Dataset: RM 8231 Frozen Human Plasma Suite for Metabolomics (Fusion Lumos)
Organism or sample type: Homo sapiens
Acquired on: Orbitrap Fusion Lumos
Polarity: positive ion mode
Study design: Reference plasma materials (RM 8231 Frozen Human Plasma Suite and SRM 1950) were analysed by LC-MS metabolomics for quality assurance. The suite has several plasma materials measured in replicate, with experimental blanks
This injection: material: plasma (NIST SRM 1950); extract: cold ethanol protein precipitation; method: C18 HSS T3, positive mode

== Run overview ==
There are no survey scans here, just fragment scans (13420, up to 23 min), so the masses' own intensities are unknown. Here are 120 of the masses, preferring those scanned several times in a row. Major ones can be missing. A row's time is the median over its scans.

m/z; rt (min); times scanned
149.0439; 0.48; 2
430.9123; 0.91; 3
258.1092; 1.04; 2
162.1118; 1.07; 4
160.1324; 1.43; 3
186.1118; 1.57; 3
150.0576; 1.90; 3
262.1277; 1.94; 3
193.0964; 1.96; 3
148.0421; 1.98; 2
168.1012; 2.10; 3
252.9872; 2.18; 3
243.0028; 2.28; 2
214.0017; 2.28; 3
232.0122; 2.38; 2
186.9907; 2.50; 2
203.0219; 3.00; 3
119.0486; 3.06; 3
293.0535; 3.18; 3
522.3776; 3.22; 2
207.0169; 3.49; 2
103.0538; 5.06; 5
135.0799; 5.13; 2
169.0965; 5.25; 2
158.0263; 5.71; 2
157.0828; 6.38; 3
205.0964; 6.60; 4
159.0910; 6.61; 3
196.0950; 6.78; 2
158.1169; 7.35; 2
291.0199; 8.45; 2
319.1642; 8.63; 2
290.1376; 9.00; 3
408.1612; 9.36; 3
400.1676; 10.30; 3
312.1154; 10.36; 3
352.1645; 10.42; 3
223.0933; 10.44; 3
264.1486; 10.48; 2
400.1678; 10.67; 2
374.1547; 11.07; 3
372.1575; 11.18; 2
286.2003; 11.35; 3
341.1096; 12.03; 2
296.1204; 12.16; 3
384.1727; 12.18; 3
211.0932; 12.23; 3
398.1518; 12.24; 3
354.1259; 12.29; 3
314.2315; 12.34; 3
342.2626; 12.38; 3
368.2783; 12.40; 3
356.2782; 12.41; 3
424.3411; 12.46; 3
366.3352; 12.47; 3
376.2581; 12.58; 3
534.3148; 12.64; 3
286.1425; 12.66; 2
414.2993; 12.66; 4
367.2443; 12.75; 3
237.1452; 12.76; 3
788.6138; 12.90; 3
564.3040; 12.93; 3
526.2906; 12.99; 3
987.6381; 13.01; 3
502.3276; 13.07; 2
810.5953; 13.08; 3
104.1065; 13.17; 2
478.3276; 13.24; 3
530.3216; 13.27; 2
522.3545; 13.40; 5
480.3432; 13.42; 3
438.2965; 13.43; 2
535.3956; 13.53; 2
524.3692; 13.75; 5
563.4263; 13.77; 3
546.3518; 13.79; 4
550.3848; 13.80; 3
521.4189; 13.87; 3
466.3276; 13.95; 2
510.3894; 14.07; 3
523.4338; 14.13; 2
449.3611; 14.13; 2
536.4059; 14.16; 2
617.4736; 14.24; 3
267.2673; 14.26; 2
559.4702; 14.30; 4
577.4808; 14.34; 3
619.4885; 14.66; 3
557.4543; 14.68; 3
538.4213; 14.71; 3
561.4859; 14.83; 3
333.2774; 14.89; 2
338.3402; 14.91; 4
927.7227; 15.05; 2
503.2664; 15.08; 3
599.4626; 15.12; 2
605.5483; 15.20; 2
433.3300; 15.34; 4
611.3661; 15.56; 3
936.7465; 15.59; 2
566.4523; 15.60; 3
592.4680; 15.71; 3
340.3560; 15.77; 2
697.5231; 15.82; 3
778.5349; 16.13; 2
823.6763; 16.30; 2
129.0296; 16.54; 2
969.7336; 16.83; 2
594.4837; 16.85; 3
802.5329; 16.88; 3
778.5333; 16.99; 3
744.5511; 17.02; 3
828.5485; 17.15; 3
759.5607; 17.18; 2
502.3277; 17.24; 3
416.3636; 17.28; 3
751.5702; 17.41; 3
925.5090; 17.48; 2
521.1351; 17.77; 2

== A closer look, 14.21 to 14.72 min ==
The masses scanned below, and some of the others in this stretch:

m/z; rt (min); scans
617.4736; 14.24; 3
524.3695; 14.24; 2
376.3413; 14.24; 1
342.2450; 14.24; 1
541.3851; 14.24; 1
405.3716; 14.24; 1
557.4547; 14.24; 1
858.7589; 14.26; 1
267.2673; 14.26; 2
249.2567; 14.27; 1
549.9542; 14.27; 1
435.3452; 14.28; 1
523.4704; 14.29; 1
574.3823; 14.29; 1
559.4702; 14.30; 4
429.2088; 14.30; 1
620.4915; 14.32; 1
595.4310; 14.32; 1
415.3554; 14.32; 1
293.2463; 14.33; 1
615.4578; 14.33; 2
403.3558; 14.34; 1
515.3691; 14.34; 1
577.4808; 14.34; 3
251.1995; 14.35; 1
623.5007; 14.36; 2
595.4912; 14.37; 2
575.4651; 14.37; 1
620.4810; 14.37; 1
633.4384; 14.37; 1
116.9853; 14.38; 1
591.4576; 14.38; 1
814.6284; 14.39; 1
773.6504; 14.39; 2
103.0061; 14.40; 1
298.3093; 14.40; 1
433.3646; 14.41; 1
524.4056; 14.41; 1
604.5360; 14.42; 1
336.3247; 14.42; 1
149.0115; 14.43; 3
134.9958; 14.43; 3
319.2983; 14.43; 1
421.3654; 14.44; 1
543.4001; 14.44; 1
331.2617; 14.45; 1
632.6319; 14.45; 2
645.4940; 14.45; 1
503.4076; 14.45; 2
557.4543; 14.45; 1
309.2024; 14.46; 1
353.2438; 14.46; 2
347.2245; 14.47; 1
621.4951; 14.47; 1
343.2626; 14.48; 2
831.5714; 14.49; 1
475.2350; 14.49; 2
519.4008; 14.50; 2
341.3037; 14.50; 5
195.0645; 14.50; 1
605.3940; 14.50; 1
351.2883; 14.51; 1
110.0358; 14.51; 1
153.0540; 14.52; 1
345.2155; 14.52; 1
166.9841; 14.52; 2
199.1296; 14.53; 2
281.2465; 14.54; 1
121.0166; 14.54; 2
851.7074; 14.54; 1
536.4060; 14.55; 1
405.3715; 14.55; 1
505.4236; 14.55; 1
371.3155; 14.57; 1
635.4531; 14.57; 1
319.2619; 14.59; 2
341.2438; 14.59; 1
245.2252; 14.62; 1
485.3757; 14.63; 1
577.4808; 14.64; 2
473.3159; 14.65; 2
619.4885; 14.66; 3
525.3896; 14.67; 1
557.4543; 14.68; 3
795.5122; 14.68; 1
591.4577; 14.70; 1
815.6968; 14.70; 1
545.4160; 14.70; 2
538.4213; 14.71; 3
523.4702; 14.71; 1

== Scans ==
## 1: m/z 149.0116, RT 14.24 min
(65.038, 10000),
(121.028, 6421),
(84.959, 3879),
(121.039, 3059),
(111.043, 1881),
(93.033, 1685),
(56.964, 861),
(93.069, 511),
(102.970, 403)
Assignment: Probably not a sample metabolite as such: calcium adduct ion, CaC3H9O4+. A better scan would help confirm this.

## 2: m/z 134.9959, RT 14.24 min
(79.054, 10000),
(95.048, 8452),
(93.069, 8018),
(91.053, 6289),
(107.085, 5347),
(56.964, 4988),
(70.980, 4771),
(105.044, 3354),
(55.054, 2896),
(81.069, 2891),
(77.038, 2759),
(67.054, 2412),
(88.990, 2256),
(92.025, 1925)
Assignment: Probably not a sample metabolite as such: calcium adduct ion, CaC2H7O4+. A better scan would help confirm this.

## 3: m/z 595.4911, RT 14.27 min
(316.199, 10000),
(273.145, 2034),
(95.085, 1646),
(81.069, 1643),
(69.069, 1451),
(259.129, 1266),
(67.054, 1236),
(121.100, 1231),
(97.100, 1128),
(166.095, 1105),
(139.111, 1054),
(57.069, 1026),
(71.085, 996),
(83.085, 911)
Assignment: Best ion formula, uncertain: C36H67O6+. A better scan would help confirm this. Much of the strong signal is not assigned to this ion.

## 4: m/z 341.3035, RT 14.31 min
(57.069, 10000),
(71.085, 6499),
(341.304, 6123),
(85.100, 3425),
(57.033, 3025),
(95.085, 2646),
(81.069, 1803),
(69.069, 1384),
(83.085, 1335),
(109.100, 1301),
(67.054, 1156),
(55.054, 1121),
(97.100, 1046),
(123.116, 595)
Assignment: Ion formula C21H41O3+; adduct and structure open.
Fragment ions: 55.054 C4H7+ | 57.033 C3H5O+ | 57.069 C4H9+ | 67.054 C5H7+ | 69.069 C5H9+ | 71.085 C5H11+ | 81.069 C6H9+ | 83.085 C6H11+ | 85.100 C6H13+ | 95.085 C7H11+ | 97.100 C7H13+ | 109.100 C8H13+ | 123.116 C9H15+ | 341.304 precursor

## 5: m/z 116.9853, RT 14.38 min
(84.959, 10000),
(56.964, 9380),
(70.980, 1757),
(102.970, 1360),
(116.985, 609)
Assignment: Reads as inorganic or metal-containing ion.

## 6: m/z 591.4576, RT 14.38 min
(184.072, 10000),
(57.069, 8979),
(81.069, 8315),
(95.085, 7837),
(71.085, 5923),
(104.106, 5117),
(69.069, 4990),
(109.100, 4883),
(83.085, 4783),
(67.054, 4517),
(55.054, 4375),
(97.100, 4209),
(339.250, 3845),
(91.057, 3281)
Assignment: By mass alone: 109.100 C8H13+, 104.106 C5H14NO+, 97.100 C7H13+, 95.085 C7H11+, 83.085 C6H11+, 81.069 C6H9+, 71.085 C5H11+, 69.069 C5H9+, 67.054 C5H7+, 57.069 C4H9+, 55.054 C4H7+. No confident formula. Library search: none.

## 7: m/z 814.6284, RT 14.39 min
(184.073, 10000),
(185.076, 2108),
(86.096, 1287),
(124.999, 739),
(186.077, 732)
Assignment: PC 38:2, C46H88NO8P, [M+H]+; phosphatidylcholine by its class-specific fragments. Sum composition; the individual chains are not resolved.
Fragment ions: 86.096 C5H12N+ | 124.999 C2H6O4P+ | 184.073 C5H15NO4P+

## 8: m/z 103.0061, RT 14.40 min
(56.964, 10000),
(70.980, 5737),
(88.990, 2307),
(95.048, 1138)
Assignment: Probably not a sample metabolite as such: calcium adduct ion, CaC2H7O2+.

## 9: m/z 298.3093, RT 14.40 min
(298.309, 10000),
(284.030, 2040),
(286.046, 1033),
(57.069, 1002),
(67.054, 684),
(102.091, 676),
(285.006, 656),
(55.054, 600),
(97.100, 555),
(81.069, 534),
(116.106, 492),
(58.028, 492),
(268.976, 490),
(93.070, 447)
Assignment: C19H40NO+; most likely C19H39NO as [M+H]+. No structure assigned.
Chance of each structure for C19H39NO [M+H]+: nonadecanamide, CCCCCCCCCCCCCCCCCCC(N)=O, p=0.44 | other, p=0.56
Fragment ions: 55.054 C4H7+ | 57.069 C4H9+ | 58.028 C2H4NO+ | 67.054 C5H7+ | 81.069 C6H9+ | 93.070 C7H9+ | 97.100 C7H13+ | 102.091 C5H12NO+ | 116.106 C6H14NO+ | 298.309 precursor

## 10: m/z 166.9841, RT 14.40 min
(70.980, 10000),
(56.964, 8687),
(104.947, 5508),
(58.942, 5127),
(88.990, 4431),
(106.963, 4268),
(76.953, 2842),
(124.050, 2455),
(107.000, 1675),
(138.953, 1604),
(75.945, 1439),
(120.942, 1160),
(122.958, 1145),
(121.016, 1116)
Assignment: Reads as inorganic or metal-containing ion.

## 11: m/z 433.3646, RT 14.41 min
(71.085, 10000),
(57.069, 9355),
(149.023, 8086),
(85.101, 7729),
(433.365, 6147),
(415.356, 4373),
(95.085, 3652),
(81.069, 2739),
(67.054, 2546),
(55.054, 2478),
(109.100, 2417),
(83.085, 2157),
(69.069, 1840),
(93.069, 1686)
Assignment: By mass alone: 109.100 C8H13+, 95.085 C7H11+, 93.069 C7H9+, 85.101 C6H13+, 83.085 C6H11+, 81.069 C6H9+, 71.085 C5H11+, 69.069 C5H9+, 67.054 C5H7+, 57.069 C4H9+, 55.054 C4H7+. No confident formula. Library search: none.

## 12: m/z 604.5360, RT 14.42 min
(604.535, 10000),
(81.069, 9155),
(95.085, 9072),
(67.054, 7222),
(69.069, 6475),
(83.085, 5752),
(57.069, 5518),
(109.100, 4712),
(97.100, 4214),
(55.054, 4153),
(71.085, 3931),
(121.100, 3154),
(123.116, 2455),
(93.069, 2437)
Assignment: By mass alone: 123.116 C9H15+, 121.100 C9H13+, 109.100 C8H13+, 97.100 C7H13+, 95.085 C7H11+, 93.069 C7H9+, 83.085 C6H11+, 81.069 C6H9+, 71.085 C5H11+, 69.069 C5H9+, 67.054 C5H7+, 57.069 C4H9+, 55.054 C4H7+. No confident formula. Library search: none.

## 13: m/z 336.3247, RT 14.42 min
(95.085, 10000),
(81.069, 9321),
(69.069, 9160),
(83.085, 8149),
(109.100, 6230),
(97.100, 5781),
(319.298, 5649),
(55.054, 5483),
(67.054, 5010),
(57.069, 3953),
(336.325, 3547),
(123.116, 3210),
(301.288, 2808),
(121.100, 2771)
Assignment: Tentatively the lipid FA 22:2 amide (C22H41NO, [M+H]+).
Fragment ions: 55.054 C4H7+ | 57.069 C4H9+ | 67.054 C5H7+ | 69.069 C5H9+ | 81.069 C6H9+ | 83.085 C6H11+ | 95.085 C7H11+ | 97.100 C7H13+ | 109.100 C8H13+ | 121.100 C9H13+ | 123.116 C9H15+ | 301.288 C22H37+ loss of H2O + NH3 | 319.298 C22H39O+ loss of NH3 | 336.325 precursor

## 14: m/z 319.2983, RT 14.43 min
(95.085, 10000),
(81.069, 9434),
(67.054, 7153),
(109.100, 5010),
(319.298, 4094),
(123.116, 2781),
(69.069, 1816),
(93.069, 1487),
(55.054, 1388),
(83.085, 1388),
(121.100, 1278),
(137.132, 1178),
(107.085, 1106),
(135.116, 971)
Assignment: Elutes with scan 13, and the two masses fit one molecule, C22H41NO, as [M+H]+ there and [M+H-NH3]+ here. The ion is then C22H39O+.
Fragment ions: 55.054 C4H7+ | 67.054 C5H7+ | 69.069 C5H9+ | 81.069 C6H9+ | 83.085 C6H11+ | 93.069 C7H9+ | 95.085 C7H11+ | 107.085 C8H11+ | 109.100 C8H13+ | 121.100 C9H13+ | 123.116 C9H15+ | 135.116 C10H15+ | 137.132 C10H17+ | 319.298 precursor

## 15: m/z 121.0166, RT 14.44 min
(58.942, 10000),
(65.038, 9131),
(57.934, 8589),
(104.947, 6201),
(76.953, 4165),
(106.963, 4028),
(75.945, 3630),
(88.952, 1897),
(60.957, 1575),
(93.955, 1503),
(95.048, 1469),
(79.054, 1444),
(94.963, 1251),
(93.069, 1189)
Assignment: Reads as inorganic or metal-containing ion.

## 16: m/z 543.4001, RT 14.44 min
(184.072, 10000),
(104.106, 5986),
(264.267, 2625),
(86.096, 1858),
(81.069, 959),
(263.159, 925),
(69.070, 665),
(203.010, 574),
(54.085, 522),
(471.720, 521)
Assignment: By mass alone: 104.106 C5H14NO+, 86.096 C5H12N+, 81.069 C6H9+, 69.070 C5H9+. No confident formula. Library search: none.

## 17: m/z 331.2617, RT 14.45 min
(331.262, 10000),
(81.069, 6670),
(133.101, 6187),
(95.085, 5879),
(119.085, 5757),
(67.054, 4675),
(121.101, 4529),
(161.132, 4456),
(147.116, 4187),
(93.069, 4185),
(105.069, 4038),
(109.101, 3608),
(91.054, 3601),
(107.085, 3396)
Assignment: Ion formula C22H35O2+; adduct and structure open.
Fragment ions: 67.054 C5H7+ | 81.069 C6H9+ | 91.054 C7H7+ | 93.069 C7H9+ | 95.085 C7H11+ | 105.069 C8H9+ | 107.085 C8H11+ | 109.101 C8H13+ | 119.085 C9H11+ | 121.101 C9H13+ | 133.101 C10H13+ | 147.116 C11H15+ | 161.132 C12H17+ | 331.262 precursor

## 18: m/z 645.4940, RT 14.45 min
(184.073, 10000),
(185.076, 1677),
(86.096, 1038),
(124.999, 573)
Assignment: sphingomyelin; SM 30:2;O2; C35H69N2O6P; [M+H]+.
Fragment ions: 86.096 C5H12N+ | 124.999 C2H6O4P+ | 184.073 C5H15NO4P+

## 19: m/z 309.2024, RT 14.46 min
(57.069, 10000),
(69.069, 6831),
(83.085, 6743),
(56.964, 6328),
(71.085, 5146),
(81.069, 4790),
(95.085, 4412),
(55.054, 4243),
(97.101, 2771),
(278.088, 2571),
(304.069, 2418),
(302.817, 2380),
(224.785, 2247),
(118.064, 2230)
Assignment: C16H30NaO4+; most likely C16H30O4 as [M+Na]+. No structure assigned. A better scan would help confirm this.
Fragment ions: 55.054 C4H7+ | 57.069 C4H9+ | 69.069 C5H9+ | 71.085 C5H11+ | 81.069 C6H9+ | 83.085 C6H11+ | 95.085 C7H11+ | 97.101 C7H13+

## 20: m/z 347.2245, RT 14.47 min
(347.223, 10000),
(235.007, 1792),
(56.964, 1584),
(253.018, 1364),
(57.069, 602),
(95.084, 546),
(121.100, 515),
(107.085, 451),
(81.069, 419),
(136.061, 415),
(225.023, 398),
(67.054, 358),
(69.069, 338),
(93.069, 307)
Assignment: By mass alone: 136.061 C5H6N5+, 121.100 C9H13+, 107.085 C8H11+, 95.084 C7H11+, 93.069 C7H9+, 81.069 C6H9+, 69.069 C5H9+, 67.054 C5H7+, 57.069 C4H9+. No confident formula. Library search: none.

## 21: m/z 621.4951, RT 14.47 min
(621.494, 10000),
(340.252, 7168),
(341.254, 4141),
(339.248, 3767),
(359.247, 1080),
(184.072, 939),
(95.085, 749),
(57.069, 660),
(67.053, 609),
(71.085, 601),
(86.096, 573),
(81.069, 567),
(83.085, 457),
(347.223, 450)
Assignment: By mass alone: 95.085 C7H11+, 86.096 C5H12N+, 83.085 C6H11+, 81.069 C6H9+, 71.085 C5H11+, 67.053 C5H7+, 57.069 C4H9+. No confident formula. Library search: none.

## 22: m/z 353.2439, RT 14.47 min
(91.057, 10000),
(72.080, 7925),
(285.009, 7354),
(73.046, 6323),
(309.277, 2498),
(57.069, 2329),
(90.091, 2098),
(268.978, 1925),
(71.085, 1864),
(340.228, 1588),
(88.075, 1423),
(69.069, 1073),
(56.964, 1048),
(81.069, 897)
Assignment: Ion formula C22H34NaO2+; adduct and structure open. This ion alone may not settle the call. Much of the strong signal is not assigned to this ion.

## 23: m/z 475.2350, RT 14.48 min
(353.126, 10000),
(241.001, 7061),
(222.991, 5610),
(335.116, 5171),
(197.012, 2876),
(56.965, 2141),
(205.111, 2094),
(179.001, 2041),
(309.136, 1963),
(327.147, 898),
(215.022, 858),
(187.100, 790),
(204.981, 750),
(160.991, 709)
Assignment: No confident formula. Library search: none.

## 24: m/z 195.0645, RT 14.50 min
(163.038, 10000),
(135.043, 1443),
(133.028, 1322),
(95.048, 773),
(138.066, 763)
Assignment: [M+H]+, C10H10O4, COC(=O)c1ccccc1C(=O)OC, Dimethyl phthalate [level 2] A positional isomer or stereoisomer could give the same spectrum. Class: Benzenoids > Benzene and substituted derivatives.
Fragment ions: 95.048 C6H7O+ | 133.028 C8H5O2+ loss of C2H6O2 | 135.043 C8H7O2+ loss of C2H4O2 | 163.038 C9H7O3+ loss of CH4O

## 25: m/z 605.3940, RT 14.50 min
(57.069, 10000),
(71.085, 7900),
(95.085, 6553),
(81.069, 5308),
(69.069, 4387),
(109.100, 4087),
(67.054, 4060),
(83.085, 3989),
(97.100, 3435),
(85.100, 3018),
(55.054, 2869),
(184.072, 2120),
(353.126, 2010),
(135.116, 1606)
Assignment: By mass alone: 135.116 C10H15+, 109.100 C8H13+, 97.100 C7H13+, 95.085 C7H11+, 85.100 C6H13+, 83.085 C6H11+, 81.069 C6H9+, 71.085 C5H11+, 69.069 C5H9+, 67.054 C5H7+, 57.069 C4H9+, 55.054 C4H7+. No confident formula. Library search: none.

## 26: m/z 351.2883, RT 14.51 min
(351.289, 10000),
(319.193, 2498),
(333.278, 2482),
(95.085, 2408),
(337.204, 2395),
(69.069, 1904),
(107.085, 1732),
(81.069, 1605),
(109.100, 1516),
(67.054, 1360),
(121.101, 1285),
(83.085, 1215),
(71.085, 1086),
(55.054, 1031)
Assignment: Ion formula C22H39O3+; adduct and structure open.
Fragment ions: 55.054 C4H7+ | 67.054 C5H7+ | 69.069 C5H9+ | 71.085 C5H11+ | 81.069 C6H9+ | 83.085 C6H11+ | 95.085 C7H11+ | 107.085 C8H11+ | 109.100 C8H13+ | 121.101 C9H13+ | 333.278 C22H37O2+ loss of H2O | 351.289 precursor

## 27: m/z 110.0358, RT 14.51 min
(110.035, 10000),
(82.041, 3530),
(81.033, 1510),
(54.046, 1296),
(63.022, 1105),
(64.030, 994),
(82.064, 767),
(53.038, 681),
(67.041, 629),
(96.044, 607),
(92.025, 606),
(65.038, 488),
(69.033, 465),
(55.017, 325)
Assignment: Losses from the precursor: H2O to 92.025, CO to 82.041, CH2O2 to 64.030. By mass alone: 81.033 C5H5O+, 69.033 C4H5O+, 65.038 C5H5+, 63.022 C5H3+, 55.017 C3H3O+, 53.038 C4H5+. No confident formula. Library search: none.

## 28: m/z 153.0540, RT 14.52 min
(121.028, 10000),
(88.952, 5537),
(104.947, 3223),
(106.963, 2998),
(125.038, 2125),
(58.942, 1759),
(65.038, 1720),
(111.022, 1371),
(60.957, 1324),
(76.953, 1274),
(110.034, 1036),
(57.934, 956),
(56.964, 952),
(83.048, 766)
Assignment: C8H9O3+; most likely C8H8O3 as [M+H]+. No structure assigned. Much of the strong signal is not assigned to this ion.

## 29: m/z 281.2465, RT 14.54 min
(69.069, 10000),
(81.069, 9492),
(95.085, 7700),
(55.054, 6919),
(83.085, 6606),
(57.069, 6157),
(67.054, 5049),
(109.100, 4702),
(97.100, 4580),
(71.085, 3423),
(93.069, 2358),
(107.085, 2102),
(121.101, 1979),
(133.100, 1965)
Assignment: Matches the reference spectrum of FA 18:2: C18H32O2, ion [M+H]+. Compound class: fatty acid.
Fragment ions: 55.054 C4H7+ | 57.069 C4H9+ | 67.054 C5H7+ | 69.069 C5H9+ | 71.085 C5H11+ | 81.069 C6H9+ | 83.085 C6H11+ | 93.069 C7H9+ | 95.085 C7H11+ | 97.100 C7H13+ | 107.085 C8H11+ | 109.100 C8H13+ | 121.101 C9H13+ | 133.100 C10H13+

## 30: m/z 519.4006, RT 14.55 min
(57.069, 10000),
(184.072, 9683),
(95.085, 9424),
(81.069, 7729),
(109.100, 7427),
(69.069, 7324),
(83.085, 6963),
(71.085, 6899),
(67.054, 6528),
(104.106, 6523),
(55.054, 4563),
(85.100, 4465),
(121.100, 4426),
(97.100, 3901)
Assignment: Reads as siloxane background ion. A better scan would help confirm this.

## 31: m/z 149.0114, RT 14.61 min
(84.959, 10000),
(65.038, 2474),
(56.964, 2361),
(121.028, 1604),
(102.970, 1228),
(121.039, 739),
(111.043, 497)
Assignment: Probably not a sample metabolite as such: calcium adduct ion, CaC3H9O4+. A better scan would help confirm this.

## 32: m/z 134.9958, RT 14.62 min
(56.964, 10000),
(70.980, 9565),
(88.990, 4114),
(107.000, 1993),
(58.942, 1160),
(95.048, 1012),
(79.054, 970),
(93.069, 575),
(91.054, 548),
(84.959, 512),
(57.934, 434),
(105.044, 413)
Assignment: Probably not a sample metabolite as such: calcium adduct ion, CaC2H7O4+.

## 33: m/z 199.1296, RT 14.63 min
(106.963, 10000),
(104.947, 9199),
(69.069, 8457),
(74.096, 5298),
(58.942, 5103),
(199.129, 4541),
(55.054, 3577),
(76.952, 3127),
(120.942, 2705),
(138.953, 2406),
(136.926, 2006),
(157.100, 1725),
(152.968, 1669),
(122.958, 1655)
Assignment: By mass alone: 74.096 C4H12N+. No confident formula. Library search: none.

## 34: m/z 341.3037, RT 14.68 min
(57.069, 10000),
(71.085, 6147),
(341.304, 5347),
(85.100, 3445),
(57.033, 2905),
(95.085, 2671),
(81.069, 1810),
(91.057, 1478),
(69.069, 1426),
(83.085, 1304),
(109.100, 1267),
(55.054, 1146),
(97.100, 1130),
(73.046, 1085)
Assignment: Ion formula C21H41O3+; adduct and structure open.
Fragment ions: 55.054 C4H7+ | 57.033 C3H5O+ | 57.069 C4H9+ | 69.069 C5H9+ | 71.085 C5H11+ | 81.069 C6H9+ | 83.085 C6H11+ | 85.100 C6H13+ | 95.085 C7H11+ | 97.100 C7H13+ | 109.100 C8H13+ | 341.304 precursor

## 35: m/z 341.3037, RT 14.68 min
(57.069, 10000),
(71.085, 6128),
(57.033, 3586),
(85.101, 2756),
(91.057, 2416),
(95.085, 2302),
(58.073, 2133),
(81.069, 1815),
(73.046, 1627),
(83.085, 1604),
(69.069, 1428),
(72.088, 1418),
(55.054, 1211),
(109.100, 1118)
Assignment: Probably MG 18:0, C21H42O4, as [M+H-H2O]+.
Fragment ions: 55.054 C4H7+ | 57.033 C3H5O+ | 57.069 C4H9+ | 69.069 C5H9+ | 71.085 C5H11+ | 81.069 C6H9+ | 83.085 C6H11+ | 85.101 C6H13+ | 95.085 C7H11+ | 109.100 C8H13+

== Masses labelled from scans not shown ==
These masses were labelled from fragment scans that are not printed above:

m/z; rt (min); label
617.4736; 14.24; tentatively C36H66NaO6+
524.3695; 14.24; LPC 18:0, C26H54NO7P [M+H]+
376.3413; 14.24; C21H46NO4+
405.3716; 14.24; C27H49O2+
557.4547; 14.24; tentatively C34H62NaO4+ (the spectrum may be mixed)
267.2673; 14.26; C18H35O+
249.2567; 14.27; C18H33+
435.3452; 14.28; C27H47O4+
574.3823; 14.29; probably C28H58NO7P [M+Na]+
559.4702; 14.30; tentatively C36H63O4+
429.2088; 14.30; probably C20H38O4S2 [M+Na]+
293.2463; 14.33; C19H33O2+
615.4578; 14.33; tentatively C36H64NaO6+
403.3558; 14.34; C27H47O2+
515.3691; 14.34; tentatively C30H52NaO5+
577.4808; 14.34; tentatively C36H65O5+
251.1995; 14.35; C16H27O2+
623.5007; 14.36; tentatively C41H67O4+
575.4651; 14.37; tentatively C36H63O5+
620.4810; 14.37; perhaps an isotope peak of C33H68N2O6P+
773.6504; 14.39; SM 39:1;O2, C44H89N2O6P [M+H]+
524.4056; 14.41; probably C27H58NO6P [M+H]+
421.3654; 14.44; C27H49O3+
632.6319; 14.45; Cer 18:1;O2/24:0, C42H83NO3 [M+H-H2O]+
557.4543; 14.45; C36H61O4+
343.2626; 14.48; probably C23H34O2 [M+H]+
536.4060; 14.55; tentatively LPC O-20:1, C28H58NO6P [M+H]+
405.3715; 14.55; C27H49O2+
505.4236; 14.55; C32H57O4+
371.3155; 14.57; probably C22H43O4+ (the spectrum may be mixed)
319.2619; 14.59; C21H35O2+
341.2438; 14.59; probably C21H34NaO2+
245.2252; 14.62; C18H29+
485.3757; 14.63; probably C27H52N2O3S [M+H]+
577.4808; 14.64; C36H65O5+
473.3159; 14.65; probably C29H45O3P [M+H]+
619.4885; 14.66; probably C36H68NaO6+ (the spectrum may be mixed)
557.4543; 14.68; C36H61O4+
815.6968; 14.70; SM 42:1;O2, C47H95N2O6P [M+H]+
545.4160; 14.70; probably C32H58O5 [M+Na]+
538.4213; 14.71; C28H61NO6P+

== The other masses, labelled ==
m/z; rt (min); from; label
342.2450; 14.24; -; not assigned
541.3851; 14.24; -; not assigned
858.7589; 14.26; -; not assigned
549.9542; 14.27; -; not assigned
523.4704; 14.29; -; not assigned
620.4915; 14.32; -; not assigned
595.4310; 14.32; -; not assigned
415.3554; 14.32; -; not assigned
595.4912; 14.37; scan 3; tentatively C36H67O6+ (the spectrum may be mixed)
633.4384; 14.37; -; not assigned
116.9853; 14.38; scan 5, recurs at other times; probably an inorganic or metal-containing ion (perhaps background, or a peak's tail)
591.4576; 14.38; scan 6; not assigned
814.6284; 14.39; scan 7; PC 38:2, C46H88NO8P [M+H]+
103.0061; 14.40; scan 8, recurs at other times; probably a calcium adduct ion (perhaps background, or a peak's tail)
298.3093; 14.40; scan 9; probably C19H39NO [M+H]+
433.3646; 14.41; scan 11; not assigned
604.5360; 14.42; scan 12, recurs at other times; not assigned (perhaps background, or a peak's tail)
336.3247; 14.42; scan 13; tentatively FA 22:2 amide, C22H41NO [M+H]+, usually a lab contaminant
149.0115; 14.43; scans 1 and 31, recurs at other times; probably a calcium adduct ion (perhaps background, or a peak's tail)
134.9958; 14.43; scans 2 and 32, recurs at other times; probably a calcium adduct ion (perhaps background, or a peak's tail)
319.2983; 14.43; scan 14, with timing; probably [M+H-NH3]+ of the molecule that gives 336.3247 (tentatively FA 22:2 amide), usually a lab contaminant
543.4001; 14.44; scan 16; not assigned
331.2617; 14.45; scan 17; C22H35O2+
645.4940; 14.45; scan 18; SM 30:2;O2, C35H69N2O6P [M+H]+
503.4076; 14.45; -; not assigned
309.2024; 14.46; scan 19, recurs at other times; probably C16H30O4 [M+Na]+ (perhaps background, or a peak's tail)
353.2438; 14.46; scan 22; probably C22H34NaO2+ (the spectrum may be mixed)
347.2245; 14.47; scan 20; not assigned
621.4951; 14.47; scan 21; not assigned
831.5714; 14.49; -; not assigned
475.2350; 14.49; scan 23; not assigned
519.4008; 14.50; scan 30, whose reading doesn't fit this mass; not assigned
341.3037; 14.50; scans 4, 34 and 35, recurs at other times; likely MG 18:0, C21H42O4 [M+H-H2O]+ (perhaps background, or a peak's tail)
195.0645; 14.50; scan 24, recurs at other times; putatively Dimethyl phthalate, C10H10O4 [M+H]+, usually a lab contaminant (perhaps background, or a peak's tail)
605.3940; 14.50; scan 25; not assigned
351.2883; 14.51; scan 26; C22H39O3+
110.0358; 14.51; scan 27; not assigned
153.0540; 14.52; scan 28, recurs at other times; probably C8H8O3 [M+H]+ (the spectrum may be mixed) (perhaps background, or a peak's tail)
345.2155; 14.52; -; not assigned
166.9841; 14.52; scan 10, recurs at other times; probably an inorganic or metal-containing ion (perhaps background, or a peak's tail)
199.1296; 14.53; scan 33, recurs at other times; not assigned (perhaps background, or a peak's tail)
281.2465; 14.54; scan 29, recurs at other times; putatively FA 18:2, C18H32O2 [M+H]+ (perhaps background, or a peak's tail)
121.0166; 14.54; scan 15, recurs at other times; probably an inorganic or metal-containing ion (perhaps background, or a peak's tail)
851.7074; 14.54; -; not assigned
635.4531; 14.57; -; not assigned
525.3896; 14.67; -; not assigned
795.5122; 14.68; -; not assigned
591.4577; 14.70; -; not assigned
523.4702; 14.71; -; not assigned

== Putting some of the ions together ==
- At 14.42 min, 2 masses probably come from one molecule, tentatively FA 22:2 amide (C22H41NO), usually a lab contaminant: 336.3247 [M+H]+ and 319.2983 [M+H-NH3]+.